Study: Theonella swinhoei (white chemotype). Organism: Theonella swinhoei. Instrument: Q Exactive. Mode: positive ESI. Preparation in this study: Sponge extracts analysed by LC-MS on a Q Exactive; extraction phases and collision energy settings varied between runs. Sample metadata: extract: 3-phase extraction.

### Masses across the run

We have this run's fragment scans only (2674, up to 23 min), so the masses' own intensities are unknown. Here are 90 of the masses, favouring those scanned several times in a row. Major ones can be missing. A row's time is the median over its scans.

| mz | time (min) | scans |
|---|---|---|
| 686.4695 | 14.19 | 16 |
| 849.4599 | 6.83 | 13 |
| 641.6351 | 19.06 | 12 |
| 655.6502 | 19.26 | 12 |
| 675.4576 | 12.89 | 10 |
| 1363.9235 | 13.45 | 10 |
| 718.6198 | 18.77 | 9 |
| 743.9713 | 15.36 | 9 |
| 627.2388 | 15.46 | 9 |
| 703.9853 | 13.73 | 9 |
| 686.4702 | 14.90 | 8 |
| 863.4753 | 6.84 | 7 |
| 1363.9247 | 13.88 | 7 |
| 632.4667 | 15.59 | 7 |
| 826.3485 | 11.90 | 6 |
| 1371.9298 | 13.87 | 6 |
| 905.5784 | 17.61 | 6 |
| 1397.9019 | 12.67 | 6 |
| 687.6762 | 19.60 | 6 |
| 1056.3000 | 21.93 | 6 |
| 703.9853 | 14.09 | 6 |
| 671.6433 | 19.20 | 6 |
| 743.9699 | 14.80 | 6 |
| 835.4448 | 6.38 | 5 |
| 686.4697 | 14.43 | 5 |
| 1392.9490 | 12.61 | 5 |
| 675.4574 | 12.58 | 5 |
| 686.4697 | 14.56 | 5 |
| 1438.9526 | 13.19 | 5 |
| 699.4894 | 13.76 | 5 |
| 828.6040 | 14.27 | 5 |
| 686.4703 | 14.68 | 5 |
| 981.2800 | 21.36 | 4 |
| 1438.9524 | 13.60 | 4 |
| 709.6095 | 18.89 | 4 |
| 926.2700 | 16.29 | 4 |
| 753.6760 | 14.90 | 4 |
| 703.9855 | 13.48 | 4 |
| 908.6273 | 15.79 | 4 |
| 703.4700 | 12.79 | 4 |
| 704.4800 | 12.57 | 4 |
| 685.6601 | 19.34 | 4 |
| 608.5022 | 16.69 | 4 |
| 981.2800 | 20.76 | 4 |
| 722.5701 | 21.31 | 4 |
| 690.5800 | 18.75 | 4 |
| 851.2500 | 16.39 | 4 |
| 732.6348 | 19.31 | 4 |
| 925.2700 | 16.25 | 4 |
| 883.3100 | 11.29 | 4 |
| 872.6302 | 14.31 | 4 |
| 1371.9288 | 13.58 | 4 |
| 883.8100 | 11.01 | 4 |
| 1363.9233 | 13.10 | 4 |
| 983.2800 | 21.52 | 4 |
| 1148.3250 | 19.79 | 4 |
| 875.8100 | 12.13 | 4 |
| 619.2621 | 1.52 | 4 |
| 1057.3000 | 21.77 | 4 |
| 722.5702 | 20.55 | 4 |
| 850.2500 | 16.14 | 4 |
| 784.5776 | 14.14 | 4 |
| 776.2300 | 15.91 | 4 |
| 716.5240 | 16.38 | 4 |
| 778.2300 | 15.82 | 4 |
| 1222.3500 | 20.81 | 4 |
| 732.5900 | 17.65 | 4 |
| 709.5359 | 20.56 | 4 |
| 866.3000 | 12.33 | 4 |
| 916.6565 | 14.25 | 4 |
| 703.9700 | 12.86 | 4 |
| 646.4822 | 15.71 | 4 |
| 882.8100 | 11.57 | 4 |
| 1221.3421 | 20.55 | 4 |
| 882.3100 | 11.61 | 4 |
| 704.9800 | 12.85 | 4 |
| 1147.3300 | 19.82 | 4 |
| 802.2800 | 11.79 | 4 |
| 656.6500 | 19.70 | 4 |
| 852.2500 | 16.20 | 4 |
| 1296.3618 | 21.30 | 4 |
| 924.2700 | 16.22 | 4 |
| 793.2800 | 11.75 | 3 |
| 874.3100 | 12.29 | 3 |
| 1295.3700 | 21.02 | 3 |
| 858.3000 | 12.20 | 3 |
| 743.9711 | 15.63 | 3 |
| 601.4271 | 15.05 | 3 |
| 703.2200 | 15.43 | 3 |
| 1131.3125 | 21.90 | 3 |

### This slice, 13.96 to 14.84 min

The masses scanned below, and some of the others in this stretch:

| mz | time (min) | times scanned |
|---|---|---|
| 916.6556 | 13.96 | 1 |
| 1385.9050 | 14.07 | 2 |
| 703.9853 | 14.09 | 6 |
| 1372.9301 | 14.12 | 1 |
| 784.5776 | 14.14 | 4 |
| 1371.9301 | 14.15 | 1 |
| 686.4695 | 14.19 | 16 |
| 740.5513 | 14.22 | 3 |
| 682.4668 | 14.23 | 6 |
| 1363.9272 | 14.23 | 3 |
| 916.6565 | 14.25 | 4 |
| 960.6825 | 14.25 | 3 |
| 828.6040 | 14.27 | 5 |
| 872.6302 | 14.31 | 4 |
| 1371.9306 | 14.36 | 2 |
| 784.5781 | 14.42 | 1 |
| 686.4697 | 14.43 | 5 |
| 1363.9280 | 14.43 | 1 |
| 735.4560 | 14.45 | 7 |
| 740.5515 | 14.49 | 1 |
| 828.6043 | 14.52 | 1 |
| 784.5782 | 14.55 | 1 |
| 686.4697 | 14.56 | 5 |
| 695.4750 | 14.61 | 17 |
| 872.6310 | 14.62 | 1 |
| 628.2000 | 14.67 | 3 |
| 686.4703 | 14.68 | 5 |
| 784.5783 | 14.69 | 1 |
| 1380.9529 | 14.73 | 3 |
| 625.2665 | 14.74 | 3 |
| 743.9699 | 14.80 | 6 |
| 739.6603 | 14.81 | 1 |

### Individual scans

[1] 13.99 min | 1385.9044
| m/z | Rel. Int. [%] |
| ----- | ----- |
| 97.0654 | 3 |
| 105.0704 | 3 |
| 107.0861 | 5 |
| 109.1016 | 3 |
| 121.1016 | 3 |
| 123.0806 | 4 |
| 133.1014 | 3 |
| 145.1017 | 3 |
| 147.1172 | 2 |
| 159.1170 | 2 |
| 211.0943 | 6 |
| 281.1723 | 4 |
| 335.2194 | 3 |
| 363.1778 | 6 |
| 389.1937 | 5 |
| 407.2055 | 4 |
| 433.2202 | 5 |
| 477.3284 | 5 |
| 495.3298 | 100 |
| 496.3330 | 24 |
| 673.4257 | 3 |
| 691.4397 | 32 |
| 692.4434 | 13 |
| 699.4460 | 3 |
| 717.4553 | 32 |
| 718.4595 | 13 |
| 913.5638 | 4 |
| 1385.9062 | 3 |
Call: Ion formula probably C76H130NaO20+.

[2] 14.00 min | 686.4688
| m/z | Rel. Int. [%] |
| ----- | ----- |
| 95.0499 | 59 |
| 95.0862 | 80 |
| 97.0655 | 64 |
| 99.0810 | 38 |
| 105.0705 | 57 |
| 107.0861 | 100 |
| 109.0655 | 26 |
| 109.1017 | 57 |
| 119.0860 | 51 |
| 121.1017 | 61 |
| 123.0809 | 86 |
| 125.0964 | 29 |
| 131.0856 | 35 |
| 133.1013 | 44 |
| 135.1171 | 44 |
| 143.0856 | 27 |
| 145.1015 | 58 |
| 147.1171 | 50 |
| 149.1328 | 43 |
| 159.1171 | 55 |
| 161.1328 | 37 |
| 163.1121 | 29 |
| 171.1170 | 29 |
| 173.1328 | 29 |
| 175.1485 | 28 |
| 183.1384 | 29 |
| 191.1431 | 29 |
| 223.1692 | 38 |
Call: Tentative formulas, best first: C33H68NO13+, score 0.47. Fragments with one fitting formula: 123.0809 C8H11O+, 107.0861 C8H11+, 97.0655 C6H9O+, 95.0862 C7H11+, 95.0499 C6H7O+.

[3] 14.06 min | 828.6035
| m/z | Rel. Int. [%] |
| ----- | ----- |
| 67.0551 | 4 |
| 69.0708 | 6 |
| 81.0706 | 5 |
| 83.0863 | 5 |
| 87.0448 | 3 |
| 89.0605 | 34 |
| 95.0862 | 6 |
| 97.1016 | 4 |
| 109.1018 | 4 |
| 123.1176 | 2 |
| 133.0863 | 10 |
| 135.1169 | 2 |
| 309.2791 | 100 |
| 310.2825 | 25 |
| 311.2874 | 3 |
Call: Fragment formulas: 309.2791 C20H37O2+, 89.0605 C4H9O2+. [M+NH4]+ of C42H82O14; a weak lead is CCCCCCCCC=CCCCCCCCC(=O)OCCOCCOCCOCCOCCOCCOCCOCCOCCOCCOCCOCCO or something close to it.

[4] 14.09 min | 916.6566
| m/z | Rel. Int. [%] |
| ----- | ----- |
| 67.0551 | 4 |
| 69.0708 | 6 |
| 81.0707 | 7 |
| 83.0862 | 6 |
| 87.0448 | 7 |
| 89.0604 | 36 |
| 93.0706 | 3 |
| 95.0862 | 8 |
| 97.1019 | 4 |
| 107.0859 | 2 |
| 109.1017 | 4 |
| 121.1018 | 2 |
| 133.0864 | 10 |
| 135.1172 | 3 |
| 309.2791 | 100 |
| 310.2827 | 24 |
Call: Fragment formulas: 309.2791 C20H37O2+, 133.0864 C6H13O3+, 95.0862 C7H11+, 89.0604 C4H9O2+. [M+NH4]+ of C46H90O16; a weak lead is CCCCCCCCC=CCCCCCCCC(=O)OCCOCCOCCOCCOCCOCCOCCOCCOCCOCCOCCOCCOCCOCCO or something close to it.

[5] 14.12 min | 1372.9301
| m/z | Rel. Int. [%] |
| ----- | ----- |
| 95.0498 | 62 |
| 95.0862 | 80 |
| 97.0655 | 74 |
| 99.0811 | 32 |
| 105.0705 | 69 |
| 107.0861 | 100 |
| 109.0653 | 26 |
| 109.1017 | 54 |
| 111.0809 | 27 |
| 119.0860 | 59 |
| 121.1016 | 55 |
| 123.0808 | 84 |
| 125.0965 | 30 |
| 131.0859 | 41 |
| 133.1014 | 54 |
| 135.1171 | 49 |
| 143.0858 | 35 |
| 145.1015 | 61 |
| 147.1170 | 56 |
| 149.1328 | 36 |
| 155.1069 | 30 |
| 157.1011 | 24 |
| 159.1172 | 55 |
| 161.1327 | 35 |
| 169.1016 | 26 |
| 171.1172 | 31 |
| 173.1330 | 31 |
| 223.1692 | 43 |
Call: Fragments with one fitting formula: 123.0808 C8H11O+, 107.0861 C8H11+, 105.0705 C8H9+, 97.0655 C6H9O+, 95.0862 C7H11+.

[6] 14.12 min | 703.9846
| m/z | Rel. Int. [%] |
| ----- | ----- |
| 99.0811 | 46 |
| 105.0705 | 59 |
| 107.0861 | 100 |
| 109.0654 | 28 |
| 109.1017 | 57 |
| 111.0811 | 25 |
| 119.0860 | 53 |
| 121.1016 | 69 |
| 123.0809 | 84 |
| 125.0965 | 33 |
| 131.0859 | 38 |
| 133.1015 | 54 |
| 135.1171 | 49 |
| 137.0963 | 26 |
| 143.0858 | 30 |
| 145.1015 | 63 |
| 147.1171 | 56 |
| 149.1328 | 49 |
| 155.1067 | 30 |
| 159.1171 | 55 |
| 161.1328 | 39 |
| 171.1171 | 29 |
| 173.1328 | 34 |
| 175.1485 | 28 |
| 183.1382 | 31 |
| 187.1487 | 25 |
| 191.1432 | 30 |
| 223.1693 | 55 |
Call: Fragments with one fitting formula: 145.1015 C11H13+, 123.0809 C8H11O+, 109.1017 C8H13+, 107.0861 C8H11+, 105.0705 C8H9+.

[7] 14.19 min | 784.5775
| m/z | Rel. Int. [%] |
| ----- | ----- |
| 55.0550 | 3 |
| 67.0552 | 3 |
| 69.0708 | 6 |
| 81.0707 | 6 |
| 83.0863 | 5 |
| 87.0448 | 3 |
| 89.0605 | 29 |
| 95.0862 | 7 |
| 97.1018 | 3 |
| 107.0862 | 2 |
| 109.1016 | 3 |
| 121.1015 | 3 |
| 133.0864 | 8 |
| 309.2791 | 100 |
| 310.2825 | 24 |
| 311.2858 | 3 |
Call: Fragments: 309.2791 C20H37O2+, 133.0864 C6H13O3+, 95.0862 C7H11+, 89.0605 C4H9O2+. C40H82NO13+; most likely C40H78O13 as [M+NH4]+. No structure assigned.
Chance of each structure for C40H78O13 [M+NH4]+:
  CCCCCCCCC=CCCCCCCCC(=O)OCCOCCOCCOCCOCCOCCOCCOCCOCCOCCOCCO (in silico) (0.20)
  none of these (0.80)

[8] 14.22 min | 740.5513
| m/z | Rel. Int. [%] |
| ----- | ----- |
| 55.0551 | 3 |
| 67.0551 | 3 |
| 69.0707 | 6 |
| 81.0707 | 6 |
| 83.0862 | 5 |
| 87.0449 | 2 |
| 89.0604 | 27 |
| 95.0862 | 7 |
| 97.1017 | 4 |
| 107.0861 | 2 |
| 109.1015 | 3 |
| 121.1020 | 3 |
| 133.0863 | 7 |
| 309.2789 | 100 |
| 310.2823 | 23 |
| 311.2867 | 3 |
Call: Fragment formulas: 309.2789 C20H37O2+, 133.0863 C6H13O3+, 95.0862 C7H11+, 89.0604 C4H9O2+, 81.0707 C6H9+, 69.0707 C5H9+. C38H78NO12+; most likely C38H74O12 as [M+NH4]+. No structure assigned.
Chance of each structure for C38H74O12 [M+NH4]+:
  CCCCCCCCC=CCCCCCCCC(=O)OCCOCCOCCOCCOCCOCCOCCOCCOCCOCCO (in silico) (0.20)
  none of these (0.80)

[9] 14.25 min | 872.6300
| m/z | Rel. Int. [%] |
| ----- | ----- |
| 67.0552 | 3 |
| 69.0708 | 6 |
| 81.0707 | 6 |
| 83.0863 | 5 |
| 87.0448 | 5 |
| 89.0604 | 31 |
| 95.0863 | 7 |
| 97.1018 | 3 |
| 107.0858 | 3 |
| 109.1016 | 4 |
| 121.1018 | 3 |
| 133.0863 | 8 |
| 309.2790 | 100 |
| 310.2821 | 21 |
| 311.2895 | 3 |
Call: Assigned ions: 309.2790 C20H37O2+, 133.0863 C6H13O3+, 95.0863 C7H11+, 89.0604 C4H9O2+, 81.0707 C6H9+, 69.0708 C5H9+. C44H90NO15+; most likely C44H86O15 as [M+NH4]+. No structure assigned.
Chance of each structure for C44H86O15 [M+NH4]+:
  CCCCCCCCC=CCCCCCCCC(=O)OCCOCCOCCOCCOCCOCCOCCOCCOCCOCCOCCOCCOCCO (in silico) (0.20)
  none of these (0.80)

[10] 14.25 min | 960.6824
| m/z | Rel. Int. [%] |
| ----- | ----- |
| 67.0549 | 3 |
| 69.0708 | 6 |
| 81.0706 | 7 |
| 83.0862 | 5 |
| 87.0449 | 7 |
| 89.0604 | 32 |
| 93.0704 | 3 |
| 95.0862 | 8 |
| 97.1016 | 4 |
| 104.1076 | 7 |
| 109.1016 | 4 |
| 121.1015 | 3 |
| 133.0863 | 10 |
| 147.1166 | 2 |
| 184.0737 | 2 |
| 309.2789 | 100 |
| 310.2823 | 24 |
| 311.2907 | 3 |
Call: Fragments with one fitting formula: 133.0863 C6H13O3+, 104.1076 C5H14NO+, 95.0862 C7H11+, 89.0604 C4H9O2+, 87.0449 C4H7O2+. Often a marker: 89.0604 (polyethylene glycol unit); isomers are possible.

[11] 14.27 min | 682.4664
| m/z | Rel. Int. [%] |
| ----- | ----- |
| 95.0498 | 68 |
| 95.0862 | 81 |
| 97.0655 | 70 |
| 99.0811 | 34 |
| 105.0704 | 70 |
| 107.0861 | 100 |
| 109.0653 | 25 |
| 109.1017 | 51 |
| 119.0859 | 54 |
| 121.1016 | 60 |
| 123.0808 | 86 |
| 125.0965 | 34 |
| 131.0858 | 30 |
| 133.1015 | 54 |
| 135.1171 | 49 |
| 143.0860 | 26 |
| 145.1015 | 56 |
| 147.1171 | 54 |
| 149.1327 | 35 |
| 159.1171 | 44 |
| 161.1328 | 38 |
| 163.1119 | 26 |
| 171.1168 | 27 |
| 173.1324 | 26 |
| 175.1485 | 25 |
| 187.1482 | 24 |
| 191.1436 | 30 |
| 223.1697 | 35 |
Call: Tentative formulas, best first: C41H64NO7+, score 0.41. Fragments with one fitting formula: 123.0808 C8H11O+, 107.0861 C8H11+, 105.0704 C8H9+, 97.0655 C6H9O+, 95.0862 C7H11+.

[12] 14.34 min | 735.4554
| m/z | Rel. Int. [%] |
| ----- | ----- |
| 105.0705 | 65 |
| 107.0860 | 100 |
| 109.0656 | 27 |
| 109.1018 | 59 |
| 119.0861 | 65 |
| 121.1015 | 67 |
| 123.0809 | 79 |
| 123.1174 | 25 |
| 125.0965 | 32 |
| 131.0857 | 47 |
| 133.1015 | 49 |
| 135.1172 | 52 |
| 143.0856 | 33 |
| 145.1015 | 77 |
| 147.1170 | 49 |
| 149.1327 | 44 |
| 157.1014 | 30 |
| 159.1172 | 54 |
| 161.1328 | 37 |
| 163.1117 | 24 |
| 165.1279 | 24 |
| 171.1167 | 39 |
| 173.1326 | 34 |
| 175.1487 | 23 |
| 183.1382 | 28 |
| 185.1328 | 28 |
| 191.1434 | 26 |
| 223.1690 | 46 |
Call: Tentative formulas, best first: C37H67O14+, score 0.11. Fragments with one fitting formula: 145.1015 C11H13+, 123.0809 C8H11O+, 119.0861 C9H11+, 107.0860 C8H11+, 105.0705 C8H9+.

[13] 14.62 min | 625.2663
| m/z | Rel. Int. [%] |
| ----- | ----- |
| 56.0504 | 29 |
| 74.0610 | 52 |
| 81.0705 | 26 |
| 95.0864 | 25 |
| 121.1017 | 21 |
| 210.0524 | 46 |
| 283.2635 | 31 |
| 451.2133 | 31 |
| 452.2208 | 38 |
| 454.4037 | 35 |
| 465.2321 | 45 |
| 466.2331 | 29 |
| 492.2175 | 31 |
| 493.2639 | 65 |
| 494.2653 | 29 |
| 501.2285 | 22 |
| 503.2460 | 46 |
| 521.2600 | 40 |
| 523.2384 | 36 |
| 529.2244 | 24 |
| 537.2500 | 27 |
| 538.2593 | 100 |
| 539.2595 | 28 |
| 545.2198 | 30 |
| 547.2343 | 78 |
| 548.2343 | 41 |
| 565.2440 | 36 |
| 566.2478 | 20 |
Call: Ion formula probably C35H37N4O7+.

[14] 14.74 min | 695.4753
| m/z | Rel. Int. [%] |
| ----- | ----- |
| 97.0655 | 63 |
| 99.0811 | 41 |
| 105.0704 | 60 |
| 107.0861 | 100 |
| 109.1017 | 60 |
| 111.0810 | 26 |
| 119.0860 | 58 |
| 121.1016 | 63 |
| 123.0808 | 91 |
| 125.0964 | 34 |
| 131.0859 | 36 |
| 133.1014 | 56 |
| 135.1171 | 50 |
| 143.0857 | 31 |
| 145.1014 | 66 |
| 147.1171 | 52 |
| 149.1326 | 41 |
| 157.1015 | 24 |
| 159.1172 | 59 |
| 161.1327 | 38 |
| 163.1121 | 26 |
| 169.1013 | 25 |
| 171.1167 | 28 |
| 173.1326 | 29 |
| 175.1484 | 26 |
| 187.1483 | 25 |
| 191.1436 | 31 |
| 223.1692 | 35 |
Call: Tentative formulas, best first: C38H68N2O7P+, score 0.21; C39H67O10+, score 0.12. Fragments with one fitting formula: 145.1014 C11H13+, 123.0808 C8H11O+, 109.1017 C8H13+, 107.0861 C8H11+, 97.0655 C6H9O+.

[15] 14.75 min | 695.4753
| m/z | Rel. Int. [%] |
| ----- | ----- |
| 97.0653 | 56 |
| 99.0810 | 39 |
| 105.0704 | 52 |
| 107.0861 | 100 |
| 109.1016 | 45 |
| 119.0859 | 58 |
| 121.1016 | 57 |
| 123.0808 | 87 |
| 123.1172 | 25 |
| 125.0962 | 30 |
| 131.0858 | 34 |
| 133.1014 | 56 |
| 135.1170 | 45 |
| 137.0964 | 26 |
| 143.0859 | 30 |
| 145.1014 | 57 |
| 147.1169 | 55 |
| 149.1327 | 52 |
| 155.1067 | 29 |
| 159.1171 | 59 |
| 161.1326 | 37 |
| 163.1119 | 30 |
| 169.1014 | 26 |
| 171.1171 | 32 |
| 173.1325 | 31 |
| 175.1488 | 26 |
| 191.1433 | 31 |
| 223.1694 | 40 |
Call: Tentative formulas, best first: C38H68N2O7P+, score 0.19; C39H67O10+, score 0.12. Fragments with one fitting formula: 159.1171 C12H15+, 145.1014 C11H13+, 123.0808 C8H11O+, 119.0859 C9H11+, 107.0861 C8H11+.

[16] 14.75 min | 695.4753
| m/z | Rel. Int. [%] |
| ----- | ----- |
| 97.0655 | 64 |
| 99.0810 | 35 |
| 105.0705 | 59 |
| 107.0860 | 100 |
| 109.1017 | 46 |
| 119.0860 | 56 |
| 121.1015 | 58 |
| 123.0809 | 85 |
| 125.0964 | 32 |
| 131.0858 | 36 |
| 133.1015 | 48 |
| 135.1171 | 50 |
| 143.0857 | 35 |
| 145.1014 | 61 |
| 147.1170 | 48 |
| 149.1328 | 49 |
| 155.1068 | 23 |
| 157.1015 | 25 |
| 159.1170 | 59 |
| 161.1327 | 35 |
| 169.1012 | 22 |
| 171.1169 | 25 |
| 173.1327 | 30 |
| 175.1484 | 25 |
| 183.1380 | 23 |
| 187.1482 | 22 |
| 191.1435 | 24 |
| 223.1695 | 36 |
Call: Tentative formulas, best first: C38H68N2O7P+, score 0.21; C39H67O10+, score 0.12. Fragments with one fitting formula: 159.1170 C12H15+, 145.1014 C11H13+, 123.0809 C8H11O+, 107.0860 C8H11+, 97.0655 C6H9O+.

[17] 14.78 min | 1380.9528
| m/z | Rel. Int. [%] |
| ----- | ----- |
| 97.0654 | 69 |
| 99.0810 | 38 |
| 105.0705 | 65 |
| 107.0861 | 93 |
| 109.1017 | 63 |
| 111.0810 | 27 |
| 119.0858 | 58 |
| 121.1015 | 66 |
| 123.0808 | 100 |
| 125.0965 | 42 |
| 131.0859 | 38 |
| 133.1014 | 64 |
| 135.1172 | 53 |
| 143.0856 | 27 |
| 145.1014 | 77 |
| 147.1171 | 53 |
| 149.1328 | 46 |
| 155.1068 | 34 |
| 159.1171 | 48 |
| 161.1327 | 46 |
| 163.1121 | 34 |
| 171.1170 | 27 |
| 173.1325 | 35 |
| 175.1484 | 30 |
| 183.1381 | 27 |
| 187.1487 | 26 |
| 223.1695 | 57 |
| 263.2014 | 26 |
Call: Fragments: 145.1014 C11H13+, 123.0808 C8H11O+, 107.0861 C8H11+, 97.0654 C6H9O+. C76H134NO20+; most likely C76H130O20 as [M+NH4]+. No structure assigned.

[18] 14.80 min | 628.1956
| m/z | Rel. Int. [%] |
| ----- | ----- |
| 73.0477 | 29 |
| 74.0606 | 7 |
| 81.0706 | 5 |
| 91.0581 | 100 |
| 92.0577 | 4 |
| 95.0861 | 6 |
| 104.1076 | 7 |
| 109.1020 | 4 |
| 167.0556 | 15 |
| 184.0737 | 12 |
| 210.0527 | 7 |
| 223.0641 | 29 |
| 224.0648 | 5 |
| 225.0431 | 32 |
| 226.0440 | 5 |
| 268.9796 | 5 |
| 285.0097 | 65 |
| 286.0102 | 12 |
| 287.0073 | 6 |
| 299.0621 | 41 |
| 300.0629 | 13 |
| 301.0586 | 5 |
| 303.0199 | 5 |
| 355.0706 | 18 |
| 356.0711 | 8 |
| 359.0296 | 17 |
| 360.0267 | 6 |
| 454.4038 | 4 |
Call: Reads as siloxane background ion.

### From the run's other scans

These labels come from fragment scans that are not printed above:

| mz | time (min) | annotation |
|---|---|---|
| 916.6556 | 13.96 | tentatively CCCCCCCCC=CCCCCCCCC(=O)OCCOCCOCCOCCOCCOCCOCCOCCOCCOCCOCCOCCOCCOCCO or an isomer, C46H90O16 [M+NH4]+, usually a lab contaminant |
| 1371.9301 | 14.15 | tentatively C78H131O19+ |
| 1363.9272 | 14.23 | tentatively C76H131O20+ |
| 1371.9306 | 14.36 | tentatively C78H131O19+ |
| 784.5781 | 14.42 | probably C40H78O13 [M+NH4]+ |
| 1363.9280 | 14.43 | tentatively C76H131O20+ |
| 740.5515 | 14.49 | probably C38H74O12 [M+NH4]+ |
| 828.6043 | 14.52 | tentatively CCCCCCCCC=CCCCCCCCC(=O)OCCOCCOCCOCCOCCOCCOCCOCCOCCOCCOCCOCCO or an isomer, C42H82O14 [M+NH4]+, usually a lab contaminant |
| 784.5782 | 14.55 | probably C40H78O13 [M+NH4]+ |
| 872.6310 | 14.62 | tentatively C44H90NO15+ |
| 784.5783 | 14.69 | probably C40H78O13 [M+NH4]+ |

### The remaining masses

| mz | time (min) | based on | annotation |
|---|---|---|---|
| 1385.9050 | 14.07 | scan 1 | tentatively C76H130NaO20+ |
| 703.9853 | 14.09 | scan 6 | not assigned |
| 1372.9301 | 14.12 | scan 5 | not assigned |
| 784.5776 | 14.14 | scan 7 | probably C40H78O13 [M+NH4]+ |
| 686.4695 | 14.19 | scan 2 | not assigned |
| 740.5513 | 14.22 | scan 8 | probably C38H74O12 [M+NH4]+ |
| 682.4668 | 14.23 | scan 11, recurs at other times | not assigned (perhaps background, or a peak's tail) |
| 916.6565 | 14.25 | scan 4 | tentatively CCCCCCCCC=CCCCCCCCC(=O)OCCOCCOCCOCCOCCOCCOCCOCCOCCOCCOCCOCCOCCOCCO or an isomer, C46H90O16 [M+NH4]+, usually a lab contaminant |
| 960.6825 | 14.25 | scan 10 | not assigned |
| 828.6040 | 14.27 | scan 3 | tentatively CCCCCCCCC=CCCCCCCCC(=O)OCCOCCOCCOCCOCCOCCOCCOCCOCCOCCOCCOCCO or an isomer, C42H82O14 [M+NH4]+, usually a lab contaminant |
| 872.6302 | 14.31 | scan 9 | probably C44H86O15 [M+NH4]+ |
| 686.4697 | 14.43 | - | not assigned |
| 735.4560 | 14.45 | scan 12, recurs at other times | not assigned (perhaps background, or a peak's tail) |
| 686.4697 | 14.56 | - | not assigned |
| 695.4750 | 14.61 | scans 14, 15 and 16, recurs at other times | not assigned (perhaps background, or a peak's tail) |
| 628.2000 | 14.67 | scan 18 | probably a siloxane background ion |
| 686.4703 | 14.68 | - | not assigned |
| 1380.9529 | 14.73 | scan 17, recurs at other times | probably C76H130O20 [M+NH4]+ (perhaps background, or a peak's tail) |
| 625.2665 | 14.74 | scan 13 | tentatively C35H37N4O7+ |
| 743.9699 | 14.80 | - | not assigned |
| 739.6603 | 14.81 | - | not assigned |